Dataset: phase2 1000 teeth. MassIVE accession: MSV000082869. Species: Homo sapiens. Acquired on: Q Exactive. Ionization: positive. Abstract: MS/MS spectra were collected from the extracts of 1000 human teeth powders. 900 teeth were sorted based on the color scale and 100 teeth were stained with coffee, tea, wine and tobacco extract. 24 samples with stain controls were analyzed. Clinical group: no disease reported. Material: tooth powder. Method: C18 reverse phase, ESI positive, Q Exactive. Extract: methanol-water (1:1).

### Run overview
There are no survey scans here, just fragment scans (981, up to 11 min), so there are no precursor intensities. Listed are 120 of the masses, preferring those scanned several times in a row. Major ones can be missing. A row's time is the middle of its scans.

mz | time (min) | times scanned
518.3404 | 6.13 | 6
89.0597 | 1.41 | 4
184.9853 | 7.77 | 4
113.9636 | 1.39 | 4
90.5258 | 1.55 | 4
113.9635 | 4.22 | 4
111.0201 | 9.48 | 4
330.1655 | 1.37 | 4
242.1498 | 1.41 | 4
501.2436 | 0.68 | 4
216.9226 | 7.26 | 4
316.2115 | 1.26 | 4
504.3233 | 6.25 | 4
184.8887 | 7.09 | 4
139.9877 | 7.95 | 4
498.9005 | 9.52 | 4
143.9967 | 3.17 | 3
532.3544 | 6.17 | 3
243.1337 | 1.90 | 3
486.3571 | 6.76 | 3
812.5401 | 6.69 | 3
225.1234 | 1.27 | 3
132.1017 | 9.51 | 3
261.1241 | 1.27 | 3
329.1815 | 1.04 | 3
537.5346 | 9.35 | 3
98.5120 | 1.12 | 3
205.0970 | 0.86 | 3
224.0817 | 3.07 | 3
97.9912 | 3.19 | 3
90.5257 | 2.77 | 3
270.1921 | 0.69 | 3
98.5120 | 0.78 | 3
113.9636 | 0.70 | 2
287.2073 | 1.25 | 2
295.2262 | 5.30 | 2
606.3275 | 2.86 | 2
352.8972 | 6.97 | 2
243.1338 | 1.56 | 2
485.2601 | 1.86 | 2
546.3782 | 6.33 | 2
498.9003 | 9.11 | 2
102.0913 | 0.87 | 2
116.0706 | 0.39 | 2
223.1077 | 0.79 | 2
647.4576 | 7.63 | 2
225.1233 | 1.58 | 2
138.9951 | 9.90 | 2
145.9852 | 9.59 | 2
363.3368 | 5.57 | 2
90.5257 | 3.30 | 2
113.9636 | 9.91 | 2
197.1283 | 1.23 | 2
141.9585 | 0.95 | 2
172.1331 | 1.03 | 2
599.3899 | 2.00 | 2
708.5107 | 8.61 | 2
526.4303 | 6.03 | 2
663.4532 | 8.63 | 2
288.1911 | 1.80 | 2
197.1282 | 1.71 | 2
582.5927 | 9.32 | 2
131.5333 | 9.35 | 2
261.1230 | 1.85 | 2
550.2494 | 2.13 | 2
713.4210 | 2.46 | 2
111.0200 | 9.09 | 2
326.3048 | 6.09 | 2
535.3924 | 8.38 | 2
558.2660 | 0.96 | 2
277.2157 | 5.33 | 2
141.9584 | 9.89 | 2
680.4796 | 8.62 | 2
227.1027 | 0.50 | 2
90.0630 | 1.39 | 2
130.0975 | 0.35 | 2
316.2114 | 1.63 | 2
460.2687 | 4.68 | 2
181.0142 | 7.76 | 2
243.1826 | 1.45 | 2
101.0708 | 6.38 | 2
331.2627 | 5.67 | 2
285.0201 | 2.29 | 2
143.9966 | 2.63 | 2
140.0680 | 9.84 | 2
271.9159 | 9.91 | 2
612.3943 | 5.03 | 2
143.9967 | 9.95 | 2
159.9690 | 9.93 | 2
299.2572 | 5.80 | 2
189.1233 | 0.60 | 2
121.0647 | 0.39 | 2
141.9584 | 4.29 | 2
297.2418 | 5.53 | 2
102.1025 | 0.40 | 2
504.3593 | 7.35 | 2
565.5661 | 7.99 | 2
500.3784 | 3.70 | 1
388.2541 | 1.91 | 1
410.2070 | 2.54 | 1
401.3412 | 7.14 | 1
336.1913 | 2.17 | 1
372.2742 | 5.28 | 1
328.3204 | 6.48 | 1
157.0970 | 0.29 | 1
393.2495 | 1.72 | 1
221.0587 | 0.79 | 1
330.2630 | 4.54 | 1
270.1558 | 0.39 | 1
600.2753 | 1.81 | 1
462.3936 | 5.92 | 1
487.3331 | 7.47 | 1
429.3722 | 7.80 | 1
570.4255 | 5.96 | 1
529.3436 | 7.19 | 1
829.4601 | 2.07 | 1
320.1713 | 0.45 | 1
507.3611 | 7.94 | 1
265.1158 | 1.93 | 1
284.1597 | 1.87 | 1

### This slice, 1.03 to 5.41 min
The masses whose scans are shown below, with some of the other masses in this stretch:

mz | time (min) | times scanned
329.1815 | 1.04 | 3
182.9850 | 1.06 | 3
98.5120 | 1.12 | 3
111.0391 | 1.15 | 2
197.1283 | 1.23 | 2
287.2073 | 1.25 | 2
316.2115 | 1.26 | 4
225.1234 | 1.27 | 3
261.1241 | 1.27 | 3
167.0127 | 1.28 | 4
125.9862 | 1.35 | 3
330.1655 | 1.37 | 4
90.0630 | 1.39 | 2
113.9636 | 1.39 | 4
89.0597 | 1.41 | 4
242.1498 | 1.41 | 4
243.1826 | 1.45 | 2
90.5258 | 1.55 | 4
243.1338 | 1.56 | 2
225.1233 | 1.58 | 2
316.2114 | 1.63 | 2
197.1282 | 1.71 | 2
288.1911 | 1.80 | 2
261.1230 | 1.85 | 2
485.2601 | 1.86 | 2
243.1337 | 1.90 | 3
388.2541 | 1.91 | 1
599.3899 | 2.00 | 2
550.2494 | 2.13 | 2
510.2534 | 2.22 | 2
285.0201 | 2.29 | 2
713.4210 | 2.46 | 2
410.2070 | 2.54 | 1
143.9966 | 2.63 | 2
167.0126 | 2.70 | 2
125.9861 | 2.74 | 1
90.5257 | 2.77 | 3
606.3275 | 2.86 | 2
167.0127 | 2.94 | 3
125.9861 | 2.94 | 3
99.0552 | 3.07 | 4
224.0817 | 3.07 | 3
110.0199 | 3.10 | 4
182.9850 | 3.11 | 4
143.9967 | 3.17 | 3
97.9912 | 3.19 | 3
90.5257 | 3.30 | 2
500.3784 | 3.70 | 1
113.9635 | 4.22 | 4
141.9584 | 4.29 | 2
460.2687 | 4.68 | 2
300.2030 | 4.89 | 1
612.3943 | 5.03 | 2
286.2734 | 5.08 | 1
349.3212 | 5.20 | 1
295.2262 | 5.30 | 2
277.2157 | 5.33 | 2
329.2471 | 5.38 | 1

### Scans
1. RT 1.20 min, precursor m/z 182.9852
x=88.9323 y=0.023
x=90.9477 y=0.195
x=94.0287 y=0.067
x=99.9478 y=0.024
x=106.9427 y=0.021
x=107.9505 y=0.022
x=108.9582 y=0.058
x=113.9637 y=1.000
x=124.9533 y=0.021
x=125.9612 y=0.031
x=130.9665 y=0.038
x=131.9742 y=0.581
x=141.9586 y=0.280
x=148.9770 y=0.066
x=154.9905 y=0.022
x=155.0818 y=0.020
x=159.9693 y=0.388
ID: Reads as iron adduct ion (FeC5H7N2O2+).

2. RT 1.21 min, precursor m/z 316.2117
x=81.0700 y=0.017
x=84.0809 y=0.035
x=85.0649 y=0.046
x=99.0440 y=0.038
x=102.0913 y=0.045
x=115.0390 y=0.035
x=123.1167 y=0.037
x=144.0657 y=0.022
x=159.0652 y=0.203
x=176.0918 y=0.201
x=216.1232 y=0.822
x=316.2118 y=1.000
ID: Tentatively COC(=O)CCC(=O)OCCN1C(C)(C)CC(O)CC1(C)C (C16H29NO5, [M+H]+).
Peak formulas, by exact mass:
  316.2118 C16H30NO5+ (precursor)
  216.1232 C10H18NO4+
  176.0918 C7H14NO4+
  159.0652 C7H11O4+
  123.1167 C9H15+
  115.0390 C5H7O3+
  102.0913 C5H12NO+
  99.0440 C5H7O2+
  85.0649 C5H9O+
  84.0809 C5H10N+
Candidates for C16H29NO5 [M+H]+, with the chance of each:
  COC(=O)CCC(=O)OCCN1C(C)(C)CC(O)CC1(C)C (0.66)
  C=C(CC(=O)OC)OOCCN1C(C)(C)CC(O)CC1(C)C (0.06)
  COC(=O)CCC(=O)OCCN1C(C)(C)CCC(O)C1(C)C (0.03)
  not listed (0.25)

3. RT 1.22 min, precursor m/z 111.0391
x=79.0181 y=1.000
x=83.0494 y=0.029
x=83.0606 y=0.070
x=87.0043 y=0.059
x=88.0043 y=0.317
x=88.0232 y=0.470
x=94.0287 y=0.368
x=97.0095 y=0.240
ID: No confident match or formula.

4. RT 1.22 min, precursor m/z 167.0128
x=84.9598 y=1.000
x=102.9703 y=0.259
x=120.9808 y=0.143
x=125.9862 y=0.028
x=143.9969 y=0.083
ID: Likely inorganic or metal-containing ion.

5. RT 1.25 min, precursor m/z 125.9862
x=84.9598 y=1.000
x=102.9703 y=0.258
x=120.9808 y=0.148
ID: Reads as calcium adduct ion (CaC3H4NO2+).

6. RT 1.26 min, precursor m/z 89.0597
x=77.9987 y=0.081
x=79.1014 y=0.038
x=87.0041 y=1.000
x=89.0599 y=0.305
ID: Tentative composition C4H9O2+. A better scan would help confirm this.

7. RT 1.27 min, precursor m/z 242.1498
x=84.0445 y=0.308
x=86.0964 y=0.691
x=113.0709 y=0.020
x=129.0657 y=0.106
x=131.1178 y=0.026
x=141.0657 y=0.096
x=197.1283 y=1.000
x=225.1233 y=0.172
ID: [M+H]+ of C11H19N3O3; a weak lead is CC(C)CC1NC(=O)C(CCC(N)=O)NC1=O or something close to it. Class: Carboxylic acids and derivatives.
Peak formulas, by exact mass:
  225.1233 C11H17N2O3+ (NH3 lost)
  197.1283 C10H17N2O2+ (CH3NO lost)
  141.0657 C6H9N2O2+
  129.0657 C5H9N2O2+
  86.0964 C5H12N+
  84.0445 C4H6NO+

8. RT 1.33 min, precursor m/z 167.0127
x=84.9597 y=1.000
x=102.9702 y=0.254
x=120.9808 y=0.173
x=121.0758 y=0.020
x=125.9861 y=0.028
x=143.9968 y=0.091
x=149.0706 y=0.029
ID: Likely inorganic or metal-containing ion.

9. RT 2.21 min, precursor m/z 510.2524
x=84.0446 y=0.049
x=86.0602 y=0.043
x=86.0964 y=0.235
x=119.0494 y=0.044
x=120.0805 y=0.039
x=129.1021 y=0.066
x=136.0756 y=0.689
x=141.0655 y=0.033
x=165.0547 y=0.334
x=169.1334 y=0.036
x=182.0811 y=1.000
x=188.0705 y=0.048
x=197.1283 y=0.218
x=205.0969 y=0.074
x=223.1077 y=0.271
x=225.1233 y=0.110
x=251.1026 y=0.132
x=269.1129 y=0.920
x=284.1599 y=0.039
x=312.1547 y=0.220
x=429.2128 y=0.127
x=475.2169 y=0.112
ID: Losses from the precursor: H2O + NH3 to 475.2169. By mass alone: 136.0756 C8H10NO+, 129.1021 C6H13N2O+, 86.0964 C5H12N+. Commonly read as 136.0756 (tyrosine immonium), 86.0964 (leucine or isoleucine immonium), though other structures fit.

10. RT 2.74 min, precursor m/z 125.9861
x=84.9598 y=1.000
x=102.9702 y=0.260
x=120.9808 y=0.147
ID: Reads as calcium adduct ion (CaC3H4NO2+).

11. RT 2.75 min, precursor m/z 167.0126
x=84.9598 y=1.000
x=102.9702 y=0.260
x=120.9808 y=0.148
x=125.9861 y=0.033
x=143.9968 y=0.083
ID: Likely inorganic or metal-containing ion.

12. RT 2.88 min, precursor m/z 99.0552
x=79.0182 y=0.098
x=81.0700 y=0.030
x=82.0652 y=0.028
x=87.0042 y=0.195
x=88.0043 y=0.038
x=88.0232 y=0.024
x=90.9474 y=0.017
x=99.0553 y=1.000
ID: The ion is C4H7N2O+. A better scan would help confirm this.

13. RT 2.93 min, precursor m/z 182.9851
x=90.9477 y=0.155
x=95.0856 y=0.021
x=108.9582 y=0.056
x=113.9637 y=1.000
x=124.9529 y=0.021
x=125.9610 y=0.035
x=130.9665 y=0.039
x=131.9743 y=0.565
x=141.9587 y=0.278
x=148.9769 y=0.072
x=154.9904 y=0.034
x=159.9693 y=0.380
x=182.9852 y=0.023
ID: Likely inorganic or metal-containing ion.

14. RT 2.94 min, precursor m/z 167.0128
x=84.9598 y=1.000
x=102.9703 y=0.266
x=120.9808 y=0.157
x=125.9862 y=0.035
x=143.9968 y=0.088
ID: Likely inorganic or metal-containing ion.

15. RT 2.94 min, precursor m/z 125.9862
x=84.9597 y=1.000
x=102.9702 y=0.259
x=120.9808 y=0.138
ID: Reads as calcium adduct ion (CaC3H4NO2+).

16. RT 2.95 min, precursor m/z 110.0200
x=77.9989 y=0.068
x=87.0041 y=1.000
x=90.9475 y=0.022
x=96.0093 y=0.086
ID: Likely inorganic or metal-containing ion.

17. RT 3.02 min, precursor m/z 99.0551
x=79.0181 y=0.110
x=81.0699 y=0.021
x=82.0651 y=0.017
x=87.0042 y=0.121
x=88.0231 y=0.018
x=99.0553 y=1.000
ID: The ion is C4H7N2O+. A better scan would help confirm this.

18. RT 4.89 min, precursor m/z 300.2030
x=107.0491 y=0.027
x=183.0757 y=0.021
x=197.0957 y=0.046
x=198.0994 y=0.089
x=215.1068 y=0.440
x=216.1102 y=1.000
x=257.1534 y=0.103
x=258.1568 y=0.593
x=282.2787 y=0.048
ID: Tentative composition C20H27O2+. What was isolated is the M+1 isotope of that ion.

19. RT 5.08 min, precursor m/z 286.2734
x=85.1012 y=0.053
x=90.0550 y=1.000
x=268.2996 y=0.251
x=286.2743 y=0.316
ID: Likely formula C17H35NO2 ([M+H]+, ion C17H36NO2+).
Peak formulas, by exact mass:
  286.2743 C17H36NO2+ (precursor)
  90.0550 C3H8NO2+
  85.1012 C6H13+

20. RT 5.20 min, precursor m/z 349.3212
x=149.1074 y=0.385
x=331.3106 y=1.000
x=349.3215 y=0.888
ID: Likely formula C22H40N2O ([M+H]+, ion C22H41N2O+).
Peak formulas, by exact mass:
  349.3215 C22H41N2O+ (precursor)
  331.3106 C22H39N2+ (H2O lost)
  149.1074 C9H13N2+

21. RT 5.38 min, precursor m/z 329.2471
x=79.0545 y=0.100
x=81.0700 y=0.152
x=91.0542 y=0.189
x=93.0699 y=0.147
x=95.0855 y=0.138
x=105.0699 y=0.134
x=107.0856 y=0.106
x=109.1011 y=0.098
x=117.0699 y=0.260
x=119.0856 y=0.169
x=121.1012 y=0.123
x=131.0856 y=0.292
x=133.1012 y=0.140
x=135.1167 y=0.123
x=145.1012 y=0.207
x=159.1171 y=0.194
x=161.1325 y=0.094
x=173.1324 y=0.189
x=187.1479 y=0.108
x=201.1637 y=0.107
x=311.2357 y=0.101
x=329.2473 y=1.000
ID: Likely the lipid FA 22:5;O (C22H34O3, [M+H-H2O]+).
Peak formulas, by exact mass:
  329.2473 C22H33O2+ (precursor)
  311.2357 C22H31O+ (H2O lost)
  201.1637 C15H21+
  187.1479 C14H19+
  173.1324 C13H17+
  161.1325 C12H17+
  159.1171 C12H15+
  145.1012 C11H13+
  135.1167 C10H15+
  133.1012 C10H13+
  131.0856 C10H11+
  121.1012 C9H13+
  119.0856 C9H11+
  117.0699 C9H9+
  109.1011 C8H13+
  107.0856 C8H11+
  105.0699 C8H9+
  95.0855 C7H11+
  93.0699 C7H9+
  91.0542 C7H7+
  81.0700 C6H9+
  79.0545 C6H7+

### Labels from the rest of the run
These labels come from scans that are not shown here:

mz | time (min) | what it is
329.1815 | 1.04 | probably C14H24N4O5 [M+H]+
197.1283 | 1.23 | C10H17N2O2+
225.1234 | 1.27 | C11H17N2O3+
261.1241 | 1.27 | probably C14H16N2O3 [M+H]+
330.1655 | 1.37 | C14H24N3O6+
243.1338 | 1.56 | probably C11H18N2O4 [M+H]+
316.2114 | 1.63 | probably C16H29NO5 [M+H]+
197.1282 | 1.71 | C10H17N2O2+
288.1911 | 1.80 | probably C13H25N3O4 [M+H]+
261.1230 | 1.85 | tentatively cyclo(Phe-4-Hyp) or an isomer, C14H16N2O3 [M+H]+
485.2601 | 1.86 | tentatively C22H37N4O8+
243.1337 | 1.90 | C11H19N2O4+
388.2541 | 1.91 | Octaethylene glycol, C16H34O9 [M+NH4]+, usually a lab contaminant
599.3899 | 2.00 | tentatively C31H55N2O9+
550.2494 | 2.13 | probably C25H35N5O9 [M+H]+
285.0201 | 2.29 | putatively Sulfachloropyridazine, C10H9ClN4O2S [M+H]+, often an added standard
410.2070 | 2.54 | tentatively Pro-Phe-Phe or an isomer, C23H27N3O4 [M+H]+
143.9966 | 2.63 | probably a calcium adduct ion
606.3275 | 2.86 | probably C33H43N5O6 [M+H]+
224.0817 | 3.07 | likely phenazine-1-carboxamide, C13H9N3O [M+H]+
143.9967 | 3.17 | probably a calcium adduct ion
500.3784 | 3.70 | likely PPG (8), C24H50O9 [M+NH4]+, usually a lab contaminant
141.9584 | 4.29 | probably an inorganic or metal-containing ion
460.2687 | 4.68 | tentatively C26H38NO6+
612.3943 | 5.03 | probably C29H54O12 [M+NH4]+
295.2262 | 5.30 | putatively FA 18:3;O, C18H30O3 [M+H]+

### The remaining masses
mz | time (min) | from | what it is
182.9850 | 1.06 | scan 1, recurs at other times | probably an iron adduct ion (perhaps background, or a peak's tail)
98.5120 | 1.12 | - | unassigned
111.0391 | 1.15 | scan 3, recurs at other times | unassigned (perhaps background, or a peak's tail)
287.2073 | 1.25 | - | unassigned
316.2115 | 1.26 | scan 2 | tentatively COC(=O)CCC(=O)OCCN1C(C)(C)CC(O)CC1(C)C, C16H29NO5 [M+H]+, usually a lab contaminant
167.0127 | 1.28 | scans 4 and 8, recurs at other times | probably an inorganic or metal-containing ion (perhaps background, or a peak's tail)
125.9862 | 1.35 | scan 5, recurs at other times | probably a calcium adduct ion (perhaps background, or a peak's tail)
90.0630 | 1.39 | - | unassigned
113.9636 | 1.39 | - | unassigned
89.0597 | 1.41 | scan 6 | tentatively C4H9O2+
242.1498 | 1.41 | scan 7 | tentatively CC(C)CC1NC(=O)C(CCC(N)=O)NC1=O or an isomer, C11H19N3O3 [M+H]+
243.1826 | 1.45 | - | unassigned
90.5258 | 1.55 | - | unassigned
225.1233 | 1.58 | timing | probably [M+H-H2O]+ of the molecule that gives 243.1338 (C11H18N2O4)
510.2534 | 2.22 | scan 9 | unassigned
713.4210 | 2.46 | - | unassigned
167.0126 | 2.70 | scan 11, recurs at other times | probably an inorganic or metal-containing ion (perhaps background, or a peak's tail)
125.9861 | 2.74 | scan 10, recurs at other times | probably a calcium adduct ion (perhaps background, or a peak's tail)
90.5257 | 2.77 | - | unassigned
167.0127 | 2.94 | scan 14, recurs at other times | probably an inorganic or metal-containing ion (perhaps background, or a peak's tail)
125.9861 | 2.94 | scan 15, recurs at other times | probably a calcium adduct ion (perhaps background, or a peak's tail)
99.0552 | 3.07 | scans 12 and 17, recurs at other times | probably C4H7N2O+ (perhaps background, or a peak's tail)
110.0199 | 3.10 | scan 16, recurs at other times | probably an inorganic or metal-containing ion (perhaps background, or a peak's tail)
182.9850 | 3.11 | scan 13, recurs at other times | probably an inorganic or metal-containing ion (perhaps background, or a peak's tail)
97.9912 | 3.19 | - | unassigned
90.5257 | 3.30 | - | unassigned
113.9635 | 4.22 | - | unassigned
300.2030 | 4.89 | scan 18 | perhaps an isotope peak of C20H27O2+
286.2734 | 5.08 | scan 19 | probably C17H35NO2 [M+H]+
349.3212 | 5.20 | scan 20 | probably C22H40N2O [M+H]+
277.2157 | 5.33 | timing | probably [M+H-H2O]+ of the molecule that gives 295.2262 (putatively FA 18:3;O)
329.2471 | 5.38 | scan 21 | likely FA 22:5;O, C22H34O3 [M+H-H2O]+

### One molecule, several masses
- At 1.56 min, 2 masses probably come from one molecule, C11H18N2O4: 243.1338 [M+H]+ and 225.1233 [M+H-H2O]+.
- At 5.30 min, 2 masses probably come from one molecule, putatively FA 18:3;O (C18H30O3): 295.2262 [M+H]+ and 277.2157 [M+H-H2O]+.